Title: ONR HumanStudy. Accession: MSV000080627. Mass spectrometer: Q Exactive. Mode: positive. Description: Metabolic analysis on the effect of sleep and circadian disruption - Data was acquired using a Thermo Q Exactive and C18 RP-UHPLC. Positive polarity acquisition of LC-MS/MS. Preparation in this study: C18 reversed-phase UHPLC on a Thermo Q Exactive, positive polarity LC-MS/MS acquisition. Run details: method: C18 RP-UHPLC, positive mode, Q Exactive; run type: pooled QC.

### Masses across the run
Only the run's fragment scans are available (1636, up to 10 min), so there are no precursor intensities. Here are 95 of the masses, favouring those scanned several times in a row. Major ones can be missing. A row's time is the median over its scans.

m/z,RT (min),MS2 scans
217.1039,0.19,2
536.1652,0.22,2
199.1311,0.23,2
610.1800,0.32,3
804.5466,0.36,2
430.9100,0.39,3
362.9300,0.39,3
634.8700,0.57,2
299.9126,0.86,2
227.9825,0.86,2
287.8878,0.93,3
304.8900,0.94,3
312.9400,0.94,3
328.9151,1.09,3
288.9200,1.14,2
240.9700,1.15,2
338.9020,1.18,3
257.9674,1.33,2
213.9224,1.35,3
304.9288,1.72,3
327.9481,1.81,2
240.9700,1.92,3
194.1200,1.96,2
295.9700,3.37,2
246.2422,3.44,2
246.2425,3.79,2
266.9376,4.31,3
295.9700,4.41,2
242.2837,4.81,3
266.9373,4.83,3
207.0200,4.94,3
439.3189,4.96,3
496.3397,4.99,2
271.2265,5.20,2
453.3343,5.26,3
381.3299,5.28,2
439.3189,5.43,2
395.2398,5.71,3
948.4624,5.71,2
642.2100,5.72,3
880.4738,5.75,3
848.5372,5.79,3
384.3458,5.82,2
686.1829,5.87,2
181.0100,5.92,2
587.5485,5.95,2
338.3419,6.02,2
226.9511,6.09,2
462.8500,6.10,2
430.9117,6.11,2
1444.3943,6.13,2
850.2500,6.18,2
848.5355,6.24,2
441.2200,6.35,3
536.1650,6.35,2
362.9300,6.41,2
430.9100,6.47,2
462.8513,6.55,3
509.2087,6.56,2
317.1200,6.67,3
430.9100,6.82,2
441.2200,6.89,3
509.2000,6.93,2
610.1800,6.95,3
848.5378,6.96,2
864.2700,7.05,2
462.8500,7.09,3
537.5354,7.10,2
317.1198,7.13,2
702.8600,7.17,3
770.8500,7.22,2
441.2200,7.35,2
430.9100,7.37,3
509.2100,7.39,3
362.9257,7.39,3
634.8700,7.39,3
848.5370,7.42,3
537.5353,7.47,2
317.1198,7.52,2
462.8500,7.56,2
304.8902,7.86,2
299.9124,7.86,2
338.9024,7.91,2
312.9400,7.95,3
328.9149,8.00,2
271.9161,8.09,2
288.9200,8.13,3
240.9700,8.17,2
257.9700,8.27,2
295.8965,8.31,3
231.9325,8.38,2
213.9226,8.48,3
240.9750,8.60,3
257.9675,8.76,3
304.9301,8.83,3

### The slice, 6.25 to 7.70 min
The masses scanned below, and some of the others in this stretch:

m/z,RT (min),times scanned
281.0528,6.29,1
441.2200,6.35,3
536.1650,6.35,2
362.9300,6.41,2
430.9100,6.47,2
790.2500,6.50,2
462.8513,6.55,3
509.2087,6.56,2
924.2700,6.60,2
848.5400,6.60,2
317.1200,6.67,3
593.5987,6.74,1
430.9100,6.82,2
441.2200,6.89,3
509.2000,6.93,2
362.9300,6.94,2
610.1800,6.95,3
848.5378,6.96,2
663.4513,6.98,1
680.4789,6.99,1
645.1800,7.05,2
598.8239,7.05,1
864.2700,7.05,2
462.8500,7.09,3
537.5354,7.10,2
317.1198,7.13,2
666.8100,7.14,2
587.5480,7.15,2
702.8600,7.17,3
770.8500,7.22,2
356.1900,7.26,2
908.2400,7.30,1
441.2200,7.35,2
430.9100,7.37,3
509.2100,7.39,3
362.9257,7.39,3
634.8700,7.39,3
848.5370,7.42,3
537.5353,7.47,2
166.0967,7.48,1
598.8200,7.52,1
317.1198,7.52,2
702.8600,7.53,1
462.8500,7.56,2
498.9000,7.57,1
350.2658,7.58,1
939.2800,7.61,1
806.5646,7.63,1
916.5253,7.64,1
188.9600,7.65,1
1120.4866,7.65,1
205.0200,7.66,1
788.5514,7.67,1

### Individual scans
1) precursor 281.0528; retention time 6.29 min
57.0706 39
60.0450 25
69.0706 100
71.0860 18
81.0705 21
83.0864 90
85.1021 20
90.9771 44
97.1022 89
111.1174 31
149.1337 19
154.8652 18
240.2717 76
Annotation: No annotation.

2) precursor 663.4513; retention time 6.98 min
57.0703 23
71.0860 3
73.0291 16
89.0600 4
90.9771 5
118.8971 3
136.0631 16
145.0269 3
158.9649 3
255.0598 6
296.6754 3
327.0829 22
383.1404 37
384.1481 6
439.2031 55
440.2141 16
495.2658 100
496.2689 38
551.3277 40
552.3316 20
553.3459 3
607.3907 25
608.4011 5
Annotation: Formula C42H63O4P, ion [M+H]+. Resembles Tris(2,4-di-tert-butylphenyl)phosphate (CC(C)(C)c1ccc(OP(=O)(Oc2ccc(C(C)(C)C)cc2C(C)(C)C)Oc2ccc(C(C)(C)C)cc2C(C)(C)C)c(C(C)(C)C)c1) but not peak for peak; possibly an isomer.
Fragment ions:
383.1404 = C22H24O4P+
439.2031 = C26H32O4P+
495.2658 = C30H40O4P+
551.3277 = C34H48O4P+
607.3907 = C38H56O4P+

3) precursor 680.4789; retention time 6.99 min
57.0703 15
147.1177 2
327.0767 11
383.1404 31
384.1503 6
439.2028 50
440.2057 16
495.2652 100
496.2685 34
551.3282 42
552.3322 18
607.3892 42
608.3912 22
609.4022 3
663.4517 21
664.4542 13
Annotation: Comes out with scan 2, and together they fit one molecule, C42H63O4P, as [M+H]+ there and [M+NH4]+ here. That would make the ion C42H67NO4P+.
Fragment ions:
57.0703 = C4H9+
383.1404 = C22H24O4P+
439.2028 = C26H32O4P+
495.2652 = C30H40O4P+
551.3282 = C34H48O4P+
607.3892 = C38H56O4P+
608.3912 = C37H55NO4P+
663.4517 = C42H64O4P+
664.4542 = C41H63NO4P+

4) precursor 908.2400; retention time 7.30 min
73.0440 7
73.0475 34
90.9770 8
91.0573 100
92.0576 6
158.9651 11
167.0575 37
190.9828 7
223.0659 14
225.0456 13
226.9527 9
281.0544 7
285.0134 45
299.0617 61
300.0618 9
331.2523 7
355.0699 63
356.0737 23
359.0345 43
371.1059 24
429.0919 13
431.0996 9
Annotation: Likely siloxane background ion. (p = 0.95)

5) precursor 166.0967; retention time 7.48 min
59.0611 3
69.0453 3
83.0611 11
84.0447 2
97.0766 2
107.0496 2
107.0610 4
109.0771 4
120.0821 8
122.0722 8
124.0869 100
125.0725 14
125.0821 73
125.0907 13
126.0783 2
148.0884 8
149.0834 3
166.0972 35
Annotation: Likely formula C8H11N3O ([M+H]+, ion C8H12N3O+). (p = 0.90).
Chance of each structure for C8H11N3O [M+H]+:
9% N-(2,5-dimethylpyrimidin-4-yl)acetamide, CC(=O)Nc1nc(C)ncc1C (in silico)
4% CC(=O)Nc1cnc(C)nc1C (in silico)
4% CC(=O)Nc1nc(C)cnc1C (in silico)
83% other
Fragment ions:
83.0611 = C4H7N2+
122.0722 = C6H8N3+
124.0869 = C6H10N3+
125.0725 = C6H9N2O+
148.0884 = C8H10N3+
166.0972 = precursor

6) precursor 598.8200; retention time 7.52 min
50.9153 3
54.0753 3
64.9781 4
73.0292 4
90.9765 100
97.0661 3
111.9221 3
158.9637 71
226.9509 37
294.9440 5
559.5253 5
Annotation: Likely inorganic or metal-containing ion. (p = 0.80)

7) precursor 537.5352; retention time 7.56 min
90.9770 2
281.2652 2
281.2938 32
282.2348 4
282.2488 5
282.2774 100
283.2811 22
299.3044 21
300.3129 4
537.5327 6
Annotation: [M+H]+ of C34H68N2O2; a weak lead is N-[2-(hexadecanoylamino)ethyl]hexadecanamide, CCCCCCCCCCCCCCCC(=O)NCCNC(=O)CCCCCCCCCCCCCCC or something close to it. (p = 0.68).
Fragment ions:
281.2938 = C18H37N2+
282.2774 = C18H36NO+
299.3044 = C18H39N2O+
537.5327 = precursor

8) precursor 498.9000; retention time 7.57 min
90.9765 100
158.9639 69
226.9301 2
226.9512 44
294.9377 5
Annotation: Likely salt cluster ion. (p = 0.96)

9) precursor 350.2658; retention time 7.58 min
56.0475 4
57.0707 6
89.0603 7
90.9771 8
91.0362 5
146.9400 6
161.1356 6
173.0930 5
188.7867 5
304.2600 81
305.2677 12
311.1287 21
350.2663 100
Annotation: Formula candidates: C21H36NO3+, score 0.40. Precursor loses CH2O2 to 304.2600.

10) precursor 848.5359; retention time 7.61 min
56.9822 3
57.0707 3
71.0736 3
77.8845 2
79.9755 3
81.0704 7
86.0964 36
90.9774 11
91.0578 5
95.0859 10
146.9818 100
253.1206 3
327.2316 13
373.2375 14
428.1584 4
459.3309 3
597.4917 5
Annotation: Unknown.

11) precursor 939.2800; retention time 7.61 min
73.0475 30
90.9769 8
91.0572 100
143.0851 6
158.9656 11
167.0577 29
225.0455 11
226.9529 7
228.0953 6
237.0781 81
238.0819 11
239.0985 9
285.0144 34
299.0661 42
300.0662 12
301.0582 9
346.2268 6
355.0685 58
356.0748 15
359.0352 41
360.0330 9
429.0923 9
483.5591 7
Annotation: Likely siloxane background ion. (p = 0.95)

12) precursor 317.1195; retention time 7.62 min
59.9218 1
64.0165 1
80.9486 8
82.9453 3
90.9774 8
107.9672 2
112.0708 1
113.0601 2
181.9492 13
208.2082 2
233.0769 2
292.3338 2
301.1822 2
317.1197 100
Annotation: Best ion formula, uncertain: C12H22NaO8+. This ion alone may not settle the call.

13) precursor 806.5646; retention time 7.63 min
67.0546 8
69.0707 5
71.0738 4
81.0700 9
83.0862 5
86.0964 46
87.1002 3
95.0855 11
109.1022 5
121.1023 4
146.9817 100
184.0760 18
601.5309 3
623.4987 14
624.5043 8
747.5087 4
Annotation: Likely formula C44H82NO8P ([M+Na]+, ion C44H82NNaO8P+). (p = 0.82). Likely class: Glycerophospholipids.
Fragment ions:
67.0546 = C5H7+
69.0707 = C5H9+
81.0700 = C6H9+
83.0862 = C6H11+
86.0964 = C5H12N+
95.0855 = C7H11+
109.1022 = C8H13+
146.9817 = C2H5NaO4P+
184.0760 = C12H10NO+

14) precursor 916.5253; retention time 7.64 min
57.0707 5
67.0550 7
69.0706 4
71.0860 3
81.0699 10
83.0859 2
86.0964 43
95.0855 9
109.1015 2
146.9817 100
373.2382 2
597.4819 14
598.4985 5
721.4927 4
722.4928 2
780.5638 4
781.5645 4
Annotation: Unknown.

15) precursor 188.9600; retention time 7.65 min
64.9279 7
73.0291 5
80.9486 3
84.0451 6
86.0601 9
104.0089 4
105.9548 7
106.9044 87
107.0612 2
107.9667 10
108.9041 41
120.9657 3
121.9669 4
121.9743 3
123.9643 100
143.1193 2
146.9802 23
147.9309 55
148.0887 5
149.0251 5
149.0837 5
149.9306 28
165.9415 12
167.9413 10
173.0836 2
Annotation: Likely inorganic or metal-containing ion. (p = 0.80)

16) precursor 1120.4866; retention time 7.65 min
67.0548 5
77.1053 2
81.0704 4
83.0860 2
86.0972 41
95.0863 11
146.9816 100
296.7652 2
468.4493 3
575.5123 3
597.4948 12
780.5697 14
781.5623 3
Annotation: No confident match or formula.

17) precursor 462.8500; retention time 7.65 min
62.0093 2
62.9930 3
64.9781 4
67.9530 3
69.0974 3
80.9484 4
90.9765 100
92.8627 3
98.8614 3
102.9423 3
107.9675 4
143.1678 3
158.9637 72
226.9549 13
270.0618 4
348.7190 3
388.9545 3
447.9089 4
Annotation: Probably not a sample metabolite as such: salt cluster ion, C4H8O10Cl2Na6K+. (p = 0.87)

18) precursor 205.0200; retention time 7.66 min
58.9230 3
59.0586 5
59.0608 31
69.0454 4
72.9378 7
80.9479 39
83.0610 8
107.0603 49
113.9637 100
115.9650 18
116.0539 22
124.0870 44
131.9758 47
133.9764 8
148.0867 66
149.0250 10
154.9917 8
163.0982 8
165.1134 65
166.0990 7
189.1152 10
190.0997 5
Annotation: Likely inorganic or metal-containing ion. A better scan would help confirm this. (p = 0.77)

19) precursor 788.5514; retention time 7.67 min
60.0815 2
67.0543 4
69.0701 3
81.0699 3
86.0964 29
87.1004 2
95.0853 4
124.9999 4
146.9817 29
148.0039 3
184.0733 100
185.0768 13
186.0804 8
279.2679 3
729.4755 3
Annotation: Best ion formula, uncertain: C44H80NNaO7P+. (p = 0.89). Likely class: Glycerophospholipids.
Fragment ions:
86.0964 = C5H12N+
95.0853 = C7H11+
146.9817 = C2H5NaO4P+

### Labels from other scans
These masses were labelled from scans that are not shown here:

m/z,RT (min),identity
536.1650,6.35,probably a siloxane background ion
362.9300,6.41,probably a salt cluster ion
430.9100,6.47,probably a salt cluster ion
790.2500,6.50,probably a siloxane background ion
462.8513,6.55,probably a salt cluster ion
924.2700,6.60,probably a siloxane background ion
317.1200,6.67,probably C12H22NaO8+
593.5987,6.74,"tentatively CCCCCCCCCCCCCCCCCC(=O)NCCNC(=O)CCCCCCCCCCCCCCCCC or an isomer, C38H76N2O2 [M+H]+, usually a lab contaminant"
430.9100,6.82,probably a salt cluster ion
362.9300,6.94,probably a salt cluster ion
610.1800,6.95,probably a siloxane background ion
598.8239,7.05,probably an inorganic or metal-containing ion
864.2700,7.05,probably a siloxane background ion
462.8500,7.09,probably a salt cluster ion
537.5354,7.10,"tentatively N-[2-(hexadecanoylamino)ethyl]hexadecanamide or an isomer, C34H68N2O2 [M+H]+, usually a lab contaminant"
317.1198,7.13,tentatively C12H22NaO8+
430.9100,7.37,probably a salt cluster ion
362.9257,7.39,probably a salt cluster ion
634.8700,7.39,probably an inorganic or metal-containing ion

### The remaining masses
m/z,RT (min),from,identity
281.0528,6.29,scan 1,not assigned
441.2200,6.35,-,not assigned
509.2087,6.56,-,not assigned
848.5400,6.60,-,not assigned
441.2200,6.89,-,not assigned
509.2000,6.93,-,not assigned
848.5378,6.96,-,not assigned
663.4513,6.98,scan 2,"tentatively Tris(2,4-di-tert-butylphenyl)phosphate or an isomer, C42H63O4P [M+H]+, usually a lab contaminant"
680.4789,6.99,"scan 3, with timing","probably [M+NH4]+ of the molecule that gives 663.4513 (tentatively Tris(2,4-di-tert-butylphenyl)phosphate or an isomer), usually a lab contaminant"
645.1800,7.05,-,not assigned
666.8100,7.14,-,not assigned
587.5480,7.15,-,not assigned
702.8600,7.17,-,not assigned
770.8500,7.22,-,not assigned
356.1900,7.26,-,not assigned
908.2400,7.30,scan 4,probably a siloxane background ion
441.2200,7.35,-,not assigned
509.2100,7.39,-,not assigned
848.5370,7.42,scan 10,not assigned
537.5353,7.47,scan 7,"tentatively N-[2-(hexadecanoylamino)ethyl]hexadecanamide or an isomer, C34H68N2O2 [M+H]+, usually a lab contaminant"
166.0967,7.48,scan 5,probably C8H11N3O [M+H]+
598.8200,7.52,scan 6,probably an inorganic or metal-containing ion
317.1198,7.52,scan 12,tentatively C12H22NaO8+
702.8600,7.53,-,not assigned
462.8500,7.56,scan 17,probably a salt cluster ion
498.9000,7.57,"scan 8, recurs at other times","probably a salt cluster ion (perhaps background, or a peak's tail)"
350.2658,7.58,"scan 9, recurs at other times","not assigned (perhaps background, or a peak's tail)"
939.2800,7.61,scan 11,probably a siloxane background ion
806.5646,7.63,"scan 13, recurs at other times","probably C44H82NO8P [M+Na]+ (perhaps background, or a peak's tail)"
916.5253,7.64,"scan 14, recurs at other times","not assigned (perhaps background, or a peak's tail)"
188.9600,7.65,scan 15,probably an inorganic or metal-containing ion
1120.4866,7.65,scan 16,not assigned
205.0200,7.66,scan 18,probably an inorganic or metal-containing ion
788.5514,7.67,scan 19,tentatively C44H80NNaO7P+

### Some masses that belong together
- At 6.98 min, 2 masses probably come from one molecule, tentatively Tris(2,4-di-tert-butylphenyl)phosphate or an isomer (C42H63O4P), usually a lab contaminant: 663.4513 [M+H]+ and 680.4789 [M+NH4]+.